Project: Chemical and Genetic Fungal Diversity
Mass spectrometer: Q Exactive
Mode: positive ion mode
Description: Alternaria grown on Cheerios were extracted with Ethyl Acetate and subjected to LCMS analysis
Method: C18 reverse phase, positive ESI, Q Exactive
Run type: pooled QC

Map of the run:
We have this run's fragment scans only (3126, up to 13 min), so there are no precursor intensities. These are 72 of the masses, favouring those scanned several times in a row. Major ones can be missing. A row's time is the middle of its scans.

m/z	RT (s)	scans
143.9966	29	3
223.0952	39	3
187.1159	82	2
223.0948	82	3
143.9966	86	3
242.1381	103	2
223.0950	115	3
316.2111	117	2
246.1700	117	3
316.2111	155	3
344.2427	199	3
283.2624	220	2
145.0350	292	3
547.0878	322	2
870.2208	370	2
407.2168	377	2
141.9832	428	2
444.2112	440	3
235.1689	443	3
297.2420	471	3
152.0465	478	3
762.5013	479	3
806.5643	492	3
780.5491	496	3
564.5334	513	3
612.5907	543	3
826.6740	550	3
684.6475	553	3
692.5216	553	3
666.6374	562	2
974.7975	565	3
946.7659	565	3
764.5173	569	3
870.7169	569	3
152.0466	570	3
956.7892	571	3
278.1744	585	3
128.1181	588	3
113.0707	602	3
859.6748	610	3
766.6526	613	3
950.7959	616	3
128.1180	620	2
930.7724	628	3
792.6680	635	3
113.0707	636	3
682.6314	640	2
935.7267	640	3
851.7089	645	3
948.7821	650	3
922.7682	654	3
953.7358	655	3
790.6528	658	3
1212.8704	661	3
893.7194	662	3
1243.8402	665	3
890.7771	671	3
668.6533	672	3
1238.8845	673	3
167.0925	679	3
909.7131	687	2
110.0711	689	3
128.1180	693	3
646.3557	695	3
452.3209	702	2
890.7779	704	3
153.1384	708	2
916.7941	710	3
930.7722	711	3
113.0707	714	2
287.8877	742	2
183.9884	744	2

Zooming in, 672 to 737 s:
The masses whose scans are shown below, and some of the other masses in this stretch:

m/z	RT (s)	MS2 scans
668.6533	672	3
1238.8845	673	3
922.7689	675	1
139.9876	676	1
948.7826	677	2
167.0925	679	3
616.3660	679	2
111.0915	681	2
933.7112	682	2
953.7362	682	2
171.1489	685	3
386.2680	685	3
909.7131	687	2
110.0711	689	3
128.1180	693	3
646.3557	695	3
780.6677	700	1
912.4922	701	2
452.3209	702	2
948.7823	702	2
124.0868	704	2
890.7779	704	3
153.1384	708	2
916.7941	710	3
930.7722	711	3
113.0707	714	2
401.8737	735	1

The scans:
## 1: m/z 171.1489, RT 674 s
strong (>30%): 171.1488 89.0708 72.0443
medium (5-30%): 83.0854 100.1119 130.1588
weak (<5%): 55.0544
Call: [M+H]+ of C9H18N2O; best candidate, uncertain: 3-Cyclohexyl-1,1-dimethylurea, CN(C)C(=O)NC1CCCCC1. Confidence 0.53.
Chance of each structure for C9H18N2O [M+H]+:
- 3-Cyclohexyl-1,1-dimethylurea, CN(C)C(=O)NC1CCCCC1 (53%)
- other (47%)
Annotated peaks:
- 72.0443 C3H6NO+ (loss of C6H13N)
- 83.0854 C6H11+ (loss of C3H8N2O)
- 89.0708 C3H9N2O+ (loss of C6H10)
- 100.1119 C6H14N+ (loss of C3H5NO)
- 171.1488 C9H19N2O+ (precursor)

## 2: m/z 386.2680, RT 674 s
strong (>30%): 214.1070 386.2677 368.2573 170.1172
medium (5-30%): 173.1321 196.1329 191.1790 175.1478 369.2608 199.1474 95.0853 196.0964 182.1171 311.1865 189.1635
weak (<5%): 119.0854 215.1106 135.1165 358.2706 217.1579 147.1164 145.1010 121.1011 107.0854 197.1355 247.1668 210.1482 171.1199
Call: Ion C24H36NO3+, likely [M+H]+ of C24H35NO3; structure open. Confidence 0.92.
Annotated peaks:
- 95.0853 C7H11+
- 119.0854 C9H11+
- 135.1165 C10H15+
- 170.1172 C9H16NO2+
- 173.1321 C13H17+
- 175.1478 C13H19+
- 182.1171 C10H16NO2+
- 189.1635 C14H21+
- 191.1790 C14H23+
- 196.0964 C10H14NO3+
- 196.1329 C11H18NO2+
- 199.1474 C15H19+
- 217.1579 C15H21O+
- 368.2573 C24H34NO2+ (loss of H2O)
- 386.2677 C24H36NO3+ (precursor)

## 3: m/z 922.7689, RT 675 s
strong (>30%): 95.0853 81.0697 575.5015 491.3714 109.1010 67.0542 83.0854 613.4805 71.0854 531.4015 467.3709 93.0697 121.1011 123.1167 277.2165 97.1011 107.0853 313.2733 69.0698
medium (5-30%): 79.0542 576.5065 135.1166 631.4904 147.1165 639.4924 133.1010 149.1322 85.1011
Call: Tentative composition C55H104NO9+.
Annotated peaks:
- 67.0542 C5H7+
- 69.0698 C5H9+
- 71.0854 C5H11+
- 79.0542 C6H7+
- 81.0697 C6H9+
- 83.0854 C6H11+
- 85.1011 C6H13+
- 93.0697 C7H9+
- 95.0853 C7H11+
- 97.1011 C7H13+
- 107.0853 C8H11+
- 109.1010 C8H13+
- 121.1011 C9H13+
- 123.1167 C9H15+
- 133.1010 C10H13+
- 135.1166 C10H15+
- 147.1165 C11H15+
- 149.1322 C11H17+
- 277.2165 C18H29O2+
- 313.2733 C19H37O3+
- 467.3709 C28H51O5+
- 491.3714 C30H51O5+
- 575.5015 C37H67O4+

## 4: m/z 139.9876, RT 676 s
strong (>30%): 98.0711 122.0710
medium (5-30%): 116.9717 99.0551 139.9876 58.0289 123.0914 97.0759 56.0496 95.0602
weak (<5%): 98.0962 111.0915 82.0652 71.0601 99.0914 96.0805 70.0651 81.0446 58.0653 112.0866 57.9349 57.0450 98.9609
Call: Unknown.

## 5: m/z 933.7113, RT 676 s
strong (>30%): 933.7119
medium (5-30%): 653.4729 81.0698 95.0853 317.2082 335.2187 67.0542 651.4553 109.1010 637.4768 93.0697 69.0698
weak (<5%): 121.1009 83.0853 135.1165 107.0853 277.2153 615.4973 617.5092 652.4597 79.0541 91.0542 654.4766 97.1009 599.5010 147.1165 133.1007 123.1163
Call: Tentative composition C57H98NaO8+.
Annotated peaks:
- 67.0542 C5H7+
- 69.0698 C5H9+
- 79.0541 C6H7+
- 81.0698 C6H9+
- 83.0853 C6H11+
- 91.0542 C7H7+
- 93.0697 C7H9+
- 95.0853 C7H11+
- 97.1009 C7H13+
- 107.0853 C8H11+
- 109.1010 C8H13+
- 121.1009 C9H13+
- 123.1163 C9H15+
- 133.1007 C10H13+
- 135.1165 C10H15+
- 147.1165 C11H15+
- 277.2153 C18H29O2+
- 317.2082 C18H30NaO3+
- 335.2187 C18H32NaO4+
- 615.4973 C39H67O5+
- 617.5092 C37H70NaO5+
- 637.4768 C39H66NaO5+
- 653.4729 C39H66NaO6+
- 933.7119 C57H98NaO8+ (precursor)

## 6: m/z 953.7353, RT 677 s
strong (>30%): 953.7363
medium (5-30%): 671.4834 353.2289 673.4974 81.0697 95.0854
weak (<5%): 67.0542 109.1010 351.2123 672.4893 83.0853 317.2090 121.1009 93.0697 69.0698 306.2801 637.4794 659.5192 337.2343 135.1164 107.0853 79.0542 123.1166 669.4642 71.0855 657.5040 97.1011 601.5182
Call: Tentative composition C57H102NaO9+.
Annotated peaks:
- 67.0542 C5H7+
- 69.0698 C5H9+
- 71.0855 C5H11+
- 79.0542 C6H7+
- 81.0697 C6H9+
- 83.0853 C6H11+
- 93.0697 C7H9+
- 95.0854 C7H11+
- 97.1011 C7H13+
- 107.0853 C8H11+
- 109.1010 C8H13+
- 121.1009 C9H13+
- 123.1166 C9H15+
- 135.1164 C10H15+
- 317.2090 C18H30NaO3+
- 337.2343 C18H34NaO4+
- 351.2123 C18H32NaO5+
- 353.2289 C18H34NaO5+
- 601.5182 C39H69O4+
- 637.4794 C39H66NaO5+
- 657.5040 C39H70NaO6+
- 659.5192 C39H72NaO6+
- 671.4834 C39H68NaO7+
- 953.7363 C57H102NaO9+ (precursor)

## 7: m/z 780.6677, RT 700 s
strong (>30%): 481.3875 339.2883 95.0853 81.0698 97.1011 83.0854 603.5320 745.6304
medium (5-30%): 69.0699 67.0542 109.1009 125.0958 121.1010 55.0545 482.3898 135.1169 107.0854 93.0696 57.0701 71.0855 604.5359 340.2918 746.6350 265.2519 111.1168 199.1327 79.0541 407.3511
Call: Ion C47H90NO7+, likely [M+NH4]+ of C47H86O7; structure open. Confidence 0.95. Likely class: Glycerolipids.
Annotated peaks:
- 55.0545 C4H7+
- 57.0701 C4H9+
- 67.0542 C5H7+
- 69.0699 C5H9+
- 71.0855 C5H11+
- 79.0541 C6H7+
- 81.0698 C6H9+
- 83.0854 C6H11+
- 93.0696 C7H9+
- 95.0853 C7H11+
- 97.1011 C7H13+
- 107.0854 C8H11+
- 109.1009 C8H13+
- 111.1168 C8H15+
- 121.1010 C9H13+
- 125.0958 C8H13O+
- 135.1169 C10H15+
- 199.1327 C11H19O3+
- 265.2519 C18H33O+
- 339.2883 C21H39O3+
- 407.3511 C26H47O3+
- 481.3875 C29H53O5+
- 603.5320 C39H71O4+
- 745.6304 C47H85O6+ (loss of H2O + NH3)

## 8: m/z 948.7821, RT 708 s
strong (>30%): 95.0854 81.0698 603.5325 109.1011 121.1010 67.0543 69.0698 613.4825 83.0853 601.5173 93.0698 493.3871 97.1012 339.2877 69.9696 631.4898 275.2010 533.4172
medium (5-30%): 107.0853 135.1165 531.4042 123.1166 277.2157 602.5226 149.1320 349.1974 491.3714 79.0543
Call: Tentative composition C57H106NO9+.
Annotated peaks:
- 67.0543 C5H7+
- 69.0698 C5H9+
- 79.0543 C6H7+
- 81.0698 C6H9+
- 83.0853 C6H11+
- 93.0698 C7H9+
- 95.0854 C7H11+
- 97.1012 C7H13+
- 107.0853 C8H11+
- 109.1011 C8H13+
- 121.1010 C9H13+
- 123.1166 C9H15+
- 135.1165 C10H15+
- 149.1320 C11H17+
- 275.2010 C18H27O2+
- 277.2157 C18H29O2+
- 339.2877 C21H39O3+
- 491.3714 C30H51O5+
- 493.3871 C30H53O5+
- 531.4042 C33H55O5+
- 533.4172 C33H57O5+
- 601.5173 C39H69O4+
- 603.5325 C39H71O4+
- 631.4898 C39H67O6+

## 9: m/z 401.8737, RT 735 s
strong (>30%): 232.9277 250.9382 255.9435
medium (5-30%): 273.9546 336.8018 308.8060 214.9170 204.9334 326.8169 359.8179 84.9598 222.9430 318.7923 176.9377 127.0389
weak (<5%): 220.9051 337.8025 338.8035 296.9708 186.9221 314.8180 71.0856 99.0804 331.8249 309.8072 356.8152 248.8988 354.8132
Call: Likely inorganic or metal-containing ion. Confidence 0.80.

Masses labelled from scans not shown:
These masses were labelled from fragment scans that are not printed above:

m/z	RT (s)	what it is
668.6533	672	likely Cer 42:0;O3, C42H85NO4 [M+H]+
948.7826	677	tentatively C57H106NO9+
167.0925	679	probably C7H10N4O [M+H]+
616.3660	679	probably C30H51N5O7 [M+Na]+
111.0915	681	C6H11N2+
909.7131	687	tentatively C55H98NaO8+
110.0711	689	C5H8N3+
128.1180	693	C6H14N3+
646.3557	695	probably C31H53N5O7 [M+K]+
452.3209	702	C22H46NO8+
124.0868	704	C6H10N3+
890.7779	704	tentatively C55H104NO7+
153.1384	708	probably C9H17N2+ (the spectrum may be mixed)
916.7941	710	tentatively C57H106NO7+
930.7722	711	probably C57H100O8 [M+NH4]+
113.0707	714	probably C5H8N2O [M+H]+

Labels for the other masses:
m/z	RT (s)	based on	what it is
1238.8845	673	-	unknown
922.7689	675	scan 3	tentatively C55H104NO9+
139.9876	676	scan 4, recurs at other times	unknown (perhaps background, or a peak's tail)
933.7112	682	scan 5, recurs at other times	tentatively C57H98NaO8+ (perhaps background, or a peak's tail)
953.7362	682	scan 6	tentatively C57H102NaO9+
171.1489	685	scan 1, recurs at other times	tentatively 3-Cyclohexyl-1,1-dimethylurea, C9H18N2O [M+H]+ (perhaps background, or a peak's tail)
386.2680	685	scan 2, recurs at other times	probably C24H35NO3 [M+H]+ (perhaps background, or a peak's tail)
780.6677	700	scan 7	probably C47H86O7 [M+NH4]+
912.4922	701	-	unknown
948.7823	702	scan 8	tentatively C57H106NO9+
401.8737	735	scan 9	probably an inorganic or metal-containing ion